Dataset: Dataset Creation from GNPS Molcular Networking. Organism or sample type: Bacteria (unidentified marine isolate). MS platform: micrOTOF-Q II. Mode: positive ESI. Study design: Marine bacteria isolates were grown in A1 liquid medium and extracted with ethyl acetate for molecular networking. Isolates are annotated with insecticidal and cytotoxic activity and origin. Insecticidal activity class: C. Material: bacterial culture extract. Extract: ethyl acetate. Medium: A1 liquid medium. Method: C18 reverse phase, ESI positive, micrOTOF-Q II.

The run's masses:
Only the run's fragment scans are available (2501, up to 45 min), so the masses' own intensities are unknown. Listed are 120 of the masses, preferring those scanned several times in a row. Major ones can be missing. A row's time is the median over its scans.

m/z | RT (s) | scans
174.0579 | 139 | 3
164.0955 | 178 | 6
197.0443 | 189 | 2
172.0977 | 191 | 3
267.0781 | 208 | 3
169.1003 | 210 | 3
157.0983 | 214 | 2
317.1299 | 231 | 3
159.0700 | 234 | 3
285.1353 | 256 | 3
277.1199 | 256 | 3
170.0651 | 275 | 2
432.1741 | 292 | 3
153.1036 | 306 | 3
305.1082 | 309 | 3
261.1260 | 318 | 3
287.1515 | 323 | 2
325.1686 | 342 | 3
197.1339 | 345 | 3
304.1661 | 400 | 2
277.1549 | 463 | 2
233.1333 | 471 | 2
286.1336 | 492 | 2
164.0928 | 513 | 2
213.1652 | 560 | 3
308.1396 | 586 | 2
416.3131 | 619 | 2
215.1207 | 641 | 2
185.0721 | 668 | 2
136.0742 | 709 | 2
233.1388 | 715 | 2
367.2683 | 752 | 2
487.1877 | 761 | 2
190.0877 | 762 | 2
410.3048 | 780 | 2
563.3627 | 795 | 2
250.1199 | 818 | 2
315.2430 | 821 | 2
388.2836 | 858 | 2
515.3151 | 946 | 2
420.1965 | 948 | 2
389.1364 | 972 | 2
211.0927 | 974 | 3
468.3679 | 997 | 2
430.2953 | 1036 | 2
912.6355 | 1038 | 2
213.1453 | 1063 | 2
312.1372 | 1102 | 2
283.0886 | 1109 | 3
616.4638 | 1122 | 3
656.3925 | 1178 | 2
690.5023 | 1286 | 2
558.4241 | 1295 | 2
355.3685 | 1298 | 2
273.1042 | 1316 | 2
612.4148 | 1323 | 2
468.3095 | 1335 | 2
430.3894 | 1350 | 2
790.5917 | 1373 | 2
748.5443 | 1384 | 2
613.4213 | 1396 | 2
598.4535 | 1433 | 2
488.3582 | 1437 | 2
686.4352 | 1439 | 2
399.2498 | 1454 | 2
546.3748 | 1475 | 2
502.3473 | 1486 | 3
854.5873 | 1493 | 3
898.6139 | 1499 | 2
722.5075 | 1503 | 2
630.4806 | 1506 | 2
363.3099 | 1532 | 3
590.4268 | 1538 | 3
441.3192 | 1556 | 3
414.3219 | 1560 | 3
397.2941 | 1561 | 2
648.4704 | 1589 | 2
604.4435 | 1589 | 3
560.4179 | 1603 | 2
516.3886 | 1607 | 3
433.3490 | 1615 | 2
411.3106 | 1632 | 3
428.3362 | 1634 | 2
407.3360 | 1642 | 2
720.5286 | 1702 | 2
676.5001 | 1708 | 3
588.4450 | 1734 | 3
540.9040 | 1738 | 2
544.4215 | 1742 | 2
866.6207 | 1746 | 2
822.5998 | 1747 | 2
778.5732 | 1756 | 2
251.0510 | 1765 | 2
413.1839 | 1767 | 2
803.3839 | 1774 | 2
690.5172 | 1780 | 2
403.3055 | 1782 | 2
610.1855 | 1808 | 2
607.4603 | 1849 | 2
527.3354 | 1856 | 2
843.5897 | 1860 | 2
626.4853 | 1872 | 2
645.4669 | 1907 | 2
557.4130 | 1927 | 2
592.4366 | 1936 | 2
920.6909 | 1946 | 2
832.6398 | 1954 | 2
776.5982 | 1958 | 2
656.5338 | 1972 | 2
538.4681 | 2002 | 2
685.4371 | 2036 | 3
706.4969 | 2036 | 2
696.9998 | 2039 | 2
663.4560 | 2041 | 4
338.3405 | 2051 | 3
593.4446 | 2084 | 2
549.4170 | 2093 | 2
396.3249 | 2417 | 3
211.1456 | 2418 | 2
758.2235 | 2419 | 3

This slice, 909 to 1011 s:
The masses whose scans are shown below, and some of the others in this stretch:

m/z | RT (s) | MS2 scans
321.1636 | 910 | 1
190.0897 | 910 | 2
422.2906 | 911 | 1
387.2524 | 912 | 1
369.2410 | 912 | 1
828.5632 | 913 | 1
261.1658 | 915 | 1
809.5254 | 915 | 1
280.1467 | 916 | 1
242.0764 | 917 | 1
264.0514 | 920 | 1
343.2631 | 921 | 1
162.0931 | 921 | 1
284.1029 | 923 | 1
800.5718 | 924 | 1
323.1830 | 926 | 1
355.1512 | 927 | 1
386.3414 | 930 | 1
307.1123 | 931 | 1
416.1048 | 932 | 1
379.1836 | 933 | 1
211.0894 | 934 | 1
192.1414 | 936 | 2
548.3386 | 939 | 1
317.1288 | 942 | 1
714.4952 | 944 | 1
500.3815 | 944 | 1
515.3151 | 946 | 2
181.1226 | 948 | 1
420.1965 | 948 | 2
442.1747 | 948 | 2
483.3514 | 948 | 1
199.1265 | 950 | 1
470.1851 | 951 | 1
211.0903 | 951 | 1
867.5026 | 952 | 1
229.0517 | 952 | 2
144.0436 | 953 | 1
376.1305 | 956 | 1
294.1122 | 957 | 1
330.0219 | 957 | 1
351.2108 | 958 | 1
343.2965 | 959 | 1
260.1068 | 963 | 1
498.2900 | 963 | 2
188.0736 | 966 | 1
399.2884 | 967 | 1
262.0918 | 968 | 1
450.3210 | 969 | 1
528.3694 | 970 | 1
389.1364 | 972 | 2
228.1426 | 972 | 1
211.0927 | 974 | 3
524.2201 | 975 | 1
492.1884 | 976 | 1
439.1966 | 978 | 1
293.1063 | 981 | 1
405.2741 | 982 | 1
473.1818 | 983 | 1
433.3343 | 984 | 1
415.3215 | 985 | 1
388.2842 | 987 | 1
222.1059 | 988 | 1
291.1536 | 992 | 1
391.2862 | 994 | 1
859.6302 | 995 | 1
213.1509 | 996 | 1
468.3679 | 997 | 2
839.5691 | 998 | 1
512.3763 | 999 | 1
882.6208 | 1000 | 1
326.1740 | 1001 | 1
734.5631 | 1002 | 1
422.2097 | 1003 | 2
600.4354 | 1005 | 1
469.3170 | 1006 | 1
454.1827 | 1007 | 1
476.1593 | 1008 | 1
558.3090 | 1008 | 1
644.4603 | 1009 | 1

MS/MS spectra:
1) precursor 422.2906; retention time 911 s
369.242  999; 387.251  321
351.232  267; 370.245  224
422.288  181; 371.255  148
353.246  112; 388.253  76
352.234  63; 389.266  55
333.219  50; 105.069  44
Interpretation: C24H40NO5+; most likely C24H36O5 as [M+NH4]+. No structure assigned. Estimated probability 0.97.
Candidates for C24H36O5 [M+NH4]+, with the chance of each:
  0.15 3a-7,12-diketo-cholanic-acid, CC(CCC(=O)O)C1CCC2C3C(=O)CC4CC(O)CCC4(C)C3CC(=O)C12C
  0.06 3alpha,12alpha-Dihydroxy-6-oxo-5beta-chol-7-en-24-oic Acid, CC(CCC(=O)O)C1CCC2C3=CC(=O)C4CC(O)CCC4(C)C3CC(O)C21C
  0.05 6,7-diketolithocholic acid, CC(CCC(=O)O)C1CCC2C3C(=O)C(=O)C4CC(O)CCC4(C)C3CCC12C
  0.74 not listed
Peak assignments:
  105.069: C8H9+
  333.219: C24H29O+
  351.232: C24H31O2+
  369.242: C24H33O3+ loss of 2 H2O + NH3
  387.251: C24H35O4+ loss of H2O + NH3
  422.288: precursor

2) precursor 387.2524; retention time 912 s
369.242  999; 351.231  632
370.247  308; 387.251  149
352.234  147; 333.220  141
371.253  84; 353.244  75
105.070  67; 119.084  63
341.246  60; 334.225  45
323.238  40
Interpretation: Elutes with scan 1, and the two masses fit one molecule, C24H36O5, as [M+NH4]+ there and [M+H-H2O]+ here. The ion is then C24H35O4+.
Peak assignments:
  105.070: C8H9+
  119.084: C9H11+
  323.238: C23H31O+ loss of CH2O2 + H2O
  333.220: C24H29O+ loss of 3 H2O
  341.246: C23H33O2+ loss of CH2O2
  351.231: C24H31O2+ loss of 2 H2O
  369.242: C24H33O3+ loss of H2O
  387.251: precursor

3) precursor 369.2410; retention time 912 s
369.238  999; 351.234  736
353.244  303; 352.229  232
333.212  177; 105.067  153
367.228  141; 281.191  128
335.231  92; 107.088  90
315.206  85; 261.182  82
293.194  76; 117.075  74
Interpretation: Comes out with scan 1, and the two masses fit one molecule, C24H36O5, as [M+NH4]+ there and [M+H-2H2O]+ here. That would make the ion C24H33O3+.

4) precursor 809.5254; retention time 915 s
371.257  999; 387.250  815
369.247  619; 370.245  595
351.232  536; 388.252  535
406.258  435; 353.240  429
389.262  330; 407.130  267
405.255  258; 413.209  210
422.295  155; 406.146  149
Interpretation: Appears at about the same time as scan 1, and together they fit one molecule, C24H36O5, as [M+NH4]+ there and [2M+H]+ here. The ion is then C48H73O10+.
Peak assignments:
  369.247: C17H37O8+
  371.257: C24H35O3+
  387.250: C24H35O4+
  405.255: C31H33+
  413.209: C28H29O3+

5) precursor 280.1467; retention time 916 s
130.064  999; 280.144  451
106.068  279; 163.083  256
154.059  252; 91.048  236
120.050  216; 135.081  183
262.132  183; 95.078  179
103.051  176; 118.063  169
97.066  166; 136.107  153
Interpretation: Small ions: 97.066 C6H9O+.

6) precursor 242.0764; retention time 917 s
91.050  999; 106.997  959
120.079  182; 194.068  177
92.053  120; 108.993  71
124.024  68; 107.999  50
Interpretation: Tentative formulas, best first: C9H12N3O5+, score 0.71. The first would be C9H11N3O5 as [M+H]+. Assuming C9H12N3O5+: fragments: 124.024 C2H6NO5+, 120.079 C8H10N+, 106.997 C2H3O5+, 91.050 C2H7N2O2+.

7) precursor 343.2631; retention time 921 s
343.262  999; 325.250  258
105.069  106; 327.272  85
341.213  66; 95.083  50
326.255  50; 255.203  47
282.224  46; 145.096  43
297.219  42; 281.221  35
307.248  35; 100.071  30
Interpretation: Losses from the precursor: H2O to 325.250, C2H6O to 297.219.

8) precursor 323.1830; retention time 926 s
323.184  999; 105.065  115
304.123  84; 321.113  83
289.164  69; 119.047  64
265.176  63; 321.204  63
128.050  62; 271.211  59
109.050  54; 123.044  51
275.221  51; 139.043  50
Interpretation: No confident match or formula.

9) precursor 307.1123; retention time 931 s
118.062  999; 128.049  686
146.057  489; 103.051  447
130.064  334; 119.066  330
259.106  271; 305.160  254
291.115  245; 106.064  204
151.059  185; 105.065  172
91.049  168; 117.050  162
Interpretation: Losses from the precursor: CH4S to 259.106.

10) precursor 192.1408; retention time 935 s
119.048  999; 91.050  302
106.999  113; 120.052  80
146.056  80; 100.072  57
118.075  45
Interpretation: Tentative composition C12H18NO+. This scan alone may not settle the call. Estimated probability 0.82.
Peak assignments:
  119.048: C8H7O+ loss of C4H11N

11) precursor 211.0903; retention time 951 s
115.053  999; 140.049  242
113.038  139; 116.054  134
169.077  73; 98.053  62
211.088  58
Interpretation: Tentative formulas, best first: C10H15N2OS+, score 0.28.

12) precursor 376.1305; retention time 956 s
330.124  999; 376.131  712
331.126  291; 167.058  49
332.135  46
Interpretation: C21H18N3O4+; most likely C21H17N3O4 as [M+H]+. No structure assigned. Estimated probability 0.95.
Candidates for C21H17N3O4 [M+H]+, with the chance of each:
  0.17 O=C(NC(Cc1ccc(O)cc1)C(=O)O)c1cc2c(cn1)[nH]c1ccccc12
  0.10 O=C(NC(Cc1ccc(O)cc1)C(=O)O)c1nccc2c1[nH]c1ccccc12 (in silico)
  0.73 not listed
Peak assignments:
  167.058: C11H7N2+
  330.124: C20H16N3O2+ loss of CH2O2
  332.135: C20H18N3O2+ loss of CO2
  376.131: precursor

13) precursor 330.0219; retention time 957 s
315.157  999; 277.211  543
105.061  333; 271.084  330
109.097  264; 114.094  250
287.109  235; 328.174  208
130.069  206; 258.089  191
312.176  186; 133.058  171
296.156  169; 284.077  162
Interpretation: No annotation.

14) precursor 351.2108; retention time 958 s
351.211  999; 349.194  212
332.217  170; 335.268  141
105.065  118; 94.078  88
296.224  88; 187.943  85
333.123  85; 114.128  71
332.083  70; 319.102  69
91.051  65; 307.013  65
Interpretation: Small ions: 114.128 C7H16N+.

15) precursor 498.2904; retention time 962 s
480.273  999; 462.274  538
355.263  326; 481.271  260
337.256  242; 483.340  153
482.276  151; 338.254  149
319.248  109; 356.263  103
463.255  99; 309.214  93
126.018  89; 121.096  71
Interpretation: C26H44NO6S+; most likely C26H43NO6S as [M+H]+. No structure assigned. Estimated probability 0.80.
Peak assignments:
  126.018: C5H4NO3+
  338.254: C16H36NO6+ loss of C10H8S
  356.263: C20H38NO2S+ loss of C6H6O4
  480.273: C26H42NO5S+ loss of H2O

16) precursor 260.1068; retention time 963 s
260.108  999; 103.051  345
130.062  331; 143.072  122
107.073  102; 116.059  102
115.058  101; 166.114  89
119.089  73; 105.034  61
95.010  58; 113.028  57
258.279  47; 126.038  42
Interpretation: Losses from the precursor: C2H8NO4P to 119.089. Tentative formulas, best first: C10H18N3O3S+, score 0.20.

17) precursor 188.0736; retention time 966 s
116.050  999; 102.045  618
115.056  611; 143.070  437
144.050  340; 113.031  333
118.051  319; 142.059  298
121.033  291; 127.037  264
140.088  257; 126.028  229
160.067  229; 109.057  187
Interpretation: Tentative formulas, best first: C8H14NO2S+, score 0.09.

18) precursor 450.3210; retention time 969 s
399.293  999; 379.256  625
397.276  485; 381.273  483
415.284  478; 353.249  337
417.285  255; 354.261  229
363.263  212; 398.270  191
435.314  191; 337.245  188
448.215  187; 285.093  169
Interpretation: Tentative composition C26H44NO5+.

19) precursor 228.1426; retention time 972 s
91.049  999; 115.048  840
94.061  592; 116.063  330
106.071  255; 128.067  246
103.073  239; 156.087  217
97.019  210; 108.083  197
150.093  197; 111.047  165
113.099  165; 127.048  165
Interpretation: Losses from the precursor: C6H6 to 150.093. Small ions: 115.048 C4H7N2O2+.

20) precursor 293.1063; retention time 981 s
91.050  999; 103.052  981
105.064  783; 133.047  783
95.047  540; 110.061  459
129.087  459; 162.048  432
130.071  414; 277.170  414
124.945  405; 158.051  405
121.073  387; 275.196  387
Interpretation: Small ions: 110.061 C6H8NO+, 105.064 C3H9N2O2+.

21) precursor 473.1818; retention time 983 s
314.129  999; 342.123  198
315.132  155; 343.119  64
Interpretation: C26H25N4O5+; most likely C26H24N4O5 as [M+H]+. No structure assigned. Estimated probability 0.96.
Peak assignments:
  314.129: C20H16N3O+ loss of C6H9NO4
  342.123: C21H16N3O2+ loss of C5H9NO3

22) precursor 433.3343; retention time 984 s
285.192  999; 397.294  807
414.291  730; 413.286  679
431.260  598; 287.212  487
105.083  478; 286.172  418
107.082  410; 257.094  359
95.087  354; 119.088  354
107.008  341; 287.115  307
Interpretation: Small ions: 95.087 C7H11+.

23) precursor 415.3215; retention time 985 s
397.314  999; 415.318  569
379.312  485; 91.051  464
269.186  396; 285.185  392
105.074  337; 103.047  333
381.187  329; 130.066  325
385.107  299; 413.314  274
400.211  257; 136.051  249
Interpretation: Tentative composition C27H43O3+. This scan alone may not settle the call. Some main peaks are unassigned, so the spectrum may be mixed.

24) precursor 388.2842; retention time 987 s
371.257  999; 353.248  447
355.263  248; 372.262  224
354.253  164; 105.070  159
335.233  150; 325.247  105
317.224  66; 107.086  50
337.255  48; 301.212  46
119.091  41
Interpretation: Tentative composition C24H38NO3+. Estimated probability 0.88.
Peak assignments:
  105.070: C8H9+
  107.086: C8H11+
  301.212: C20H29O2+ loss of C4H9NO
  317.224: C24H29+
  325.247: C23H33O+ loss of CH5NO2
  335.233: C24H31O+ loss of 2 H2O + NH3
  353.248: C24H33O2+ loss of H2O + NH3
  371.257: C24H35O3+ loss of NH3

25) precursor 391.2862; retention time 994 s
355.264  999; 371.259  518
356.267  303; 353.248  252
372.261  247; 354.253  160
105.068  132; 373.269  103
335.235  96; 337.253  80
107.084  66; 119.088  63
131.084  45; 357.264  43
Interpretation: Composition C24H39O4+; not identified further. Estimated probability 1.00.
Peak assignments:
  105.068: C8H9+
  107.084: C8H11+
  131.084: C10H11+
  337.253: C24H33O+ loss of 3 H2O
  355.264: C24H35O2+ loss of 2 H2O
  373.269: C24H37O3+ loss of H2O

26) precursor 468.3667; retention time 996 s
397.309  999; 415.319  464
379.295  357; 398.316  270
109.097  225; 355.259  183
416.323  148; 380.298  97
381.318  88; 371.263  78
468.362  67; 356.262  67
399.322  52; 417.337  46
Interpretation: C27H50NO5+; most likely C27H46O5 as [M+NH4]+. No structure assigned. Estimated probability 0.94. Likely class: Steroids and steroid derivatives.
Peak assignments:
  355.259: C24H35O2+
  379.295: C27H39O+
  397.309: C27H41O2+
  415.319: C27H43O3+ loss of 2 H2O + NH3
  468.362: precursor

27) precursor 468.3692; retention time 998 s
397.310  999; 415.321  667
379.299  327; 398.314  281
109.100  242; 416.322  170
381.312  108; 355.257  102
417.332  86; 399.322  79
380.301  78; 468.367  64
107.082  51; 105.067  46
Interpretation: C27H50NO5+; most likely C27H46O5 as [M+NH4]+. No structure assigned. Estimated probability 0.95.
Peak assignments:
  109.100: C8H13+
  379.299: C27H39O+
  397.310: C27H41O2+
  415.321: C27H43O3+ loss of 2 H2O + NH3
  468.367: precursor

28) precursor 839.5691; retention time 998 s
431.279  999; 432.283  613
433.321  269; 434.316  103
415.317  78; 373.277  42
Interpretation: Tentative composition C48H80NaO10+. This ion alone may not settle the call. Estimated probability 0.75.

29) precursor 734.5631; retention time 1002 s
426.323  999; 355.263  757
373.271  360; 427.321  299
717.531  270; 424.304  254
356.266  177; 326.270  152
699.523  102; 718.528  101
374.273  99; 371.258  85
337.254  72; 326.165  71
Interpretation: Losses from the precursor: NH3 to 717.531, H2O + NH3 to 699.523. Tentative formulas, best first: C40H81NO8P+, score 0.10.

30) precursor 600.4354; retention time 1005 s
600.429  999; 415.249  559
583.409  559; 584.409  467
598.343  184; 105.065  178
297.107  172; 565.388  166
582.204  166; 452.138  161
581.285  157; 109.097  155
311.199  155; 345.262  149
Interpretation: Losses from the precursor: NH3 to 583.409. Tentative formulas, best first: C35H58N3O5+, score 0.14.

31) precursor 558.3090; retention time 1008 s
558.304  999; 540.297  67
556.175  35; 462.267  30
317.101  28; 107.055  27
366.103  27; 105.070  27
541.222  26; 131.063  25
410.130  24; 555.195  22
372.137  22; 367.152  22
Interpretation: Losses from the precursor: H2O to 540.297.

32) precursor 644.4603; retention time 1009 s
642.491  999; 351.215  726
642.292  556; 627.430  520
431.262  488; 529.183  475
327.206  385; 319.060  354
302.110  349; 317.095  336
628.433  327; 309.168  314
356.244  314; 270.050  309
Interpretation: Losses from the precursor: NH3 to 627.430.

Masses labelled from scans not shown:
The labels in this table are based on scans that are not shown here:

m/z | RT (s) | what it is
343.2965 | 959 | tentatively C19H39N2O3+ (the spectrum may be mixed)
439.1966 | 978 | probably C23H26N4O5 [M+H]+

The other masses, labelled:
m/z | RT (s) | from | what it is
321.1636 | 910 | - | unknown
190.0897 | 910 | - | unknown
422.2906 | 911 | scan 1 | probably C24H36O5 [M+NH4]+
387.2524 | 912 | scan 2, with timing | probably [M+H-H2O]+ of the molecule that gives 422.2906 (C24H36O5)
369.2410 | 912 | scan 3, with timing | probably [M+H-2H2O]+ of the molecule that gives 422.2906 (C24H36O5)
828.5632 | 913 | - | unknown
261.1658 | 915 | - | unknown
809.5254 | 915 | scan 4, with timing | probably [2M+H]+ of the molecule that gives 422.2906 (C24H36O5)
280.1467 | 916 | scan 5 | unknown
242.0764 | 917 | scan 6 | unknown
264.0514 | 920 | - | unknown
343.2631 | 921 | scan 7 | unknown
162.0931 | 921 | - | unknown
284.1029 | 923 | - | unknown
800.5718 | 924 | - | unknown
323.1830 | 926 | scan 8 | unknown
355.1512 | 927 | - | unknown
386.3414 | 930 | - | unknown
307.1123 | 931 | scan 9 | unknown
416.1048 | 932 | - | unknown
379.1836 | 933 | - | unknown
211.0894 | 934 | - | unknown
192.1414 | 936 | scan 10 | tentatively C12H18NO+
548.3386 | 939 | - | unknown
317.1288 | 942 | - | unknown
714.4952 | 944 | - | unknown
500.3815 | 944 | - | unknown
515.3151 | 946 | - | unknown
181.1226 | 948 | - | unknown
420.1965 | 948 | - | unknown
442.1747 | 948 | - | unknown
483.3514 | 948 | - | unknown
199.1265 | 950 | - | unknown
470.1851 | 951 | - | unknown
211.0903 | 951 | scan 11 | unknown
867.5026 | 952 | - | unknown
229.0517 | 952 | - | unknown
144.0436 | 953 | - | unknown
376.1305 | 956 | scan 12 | probably C21H17N3O4 [M+H]+
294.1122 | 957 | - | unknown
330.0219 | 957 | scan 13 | unknown
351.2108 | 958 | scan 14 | unknown
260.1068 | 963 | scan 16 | unknown
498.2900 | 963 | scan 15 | probably C26H43NO6S [M+H]+
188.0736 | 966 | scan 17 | unknown
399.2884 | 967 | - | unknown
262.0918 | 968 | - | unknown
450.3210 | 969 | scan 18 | tentatively C26H44NO5+
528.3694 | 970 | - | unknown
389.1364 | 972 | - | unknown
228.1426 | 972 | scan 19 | unknown
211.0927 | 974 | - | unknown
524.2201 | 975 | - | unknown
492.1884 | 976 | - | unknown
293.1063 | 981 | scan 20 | unknown
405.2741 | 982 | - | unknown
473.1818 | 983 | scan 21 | probably C26H24N4O5 [M+H]+
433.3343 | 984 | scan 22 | unknown
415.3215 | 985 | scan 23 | tentatively C27H43O3+ (the spectrum may be mixed)
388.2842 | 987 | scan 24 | tentatively C24H38NO3+
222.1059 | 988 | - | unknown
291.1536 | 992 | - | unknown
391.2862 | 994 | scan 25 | C24H39O4+
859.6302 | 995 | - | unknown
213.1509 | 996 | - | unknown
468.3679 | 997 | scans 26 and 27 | probably C27H46O5 [M+NH4]+
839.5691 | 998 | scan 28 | tentatively C48H80NaO10+
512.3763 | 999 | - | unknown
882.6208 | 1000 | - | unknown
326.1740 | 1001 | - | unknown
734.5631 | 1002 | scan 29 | unknown
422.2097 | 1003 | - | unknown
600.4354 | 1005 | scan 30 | unknown
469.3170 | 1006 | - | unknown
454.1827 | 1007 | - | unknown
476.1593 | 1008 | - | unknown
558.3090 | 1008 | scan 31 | unknown
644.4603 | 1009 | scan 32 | unknown

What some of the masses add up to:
- At 911 s, 4 masses probably come from one molecule, C24H36O5: 422.2906 [M+NH4]+, 387.2524 [M+H-H2O]+, 369.2410 [M+H-2H2O]+ and 809.5254 [2M+H]+.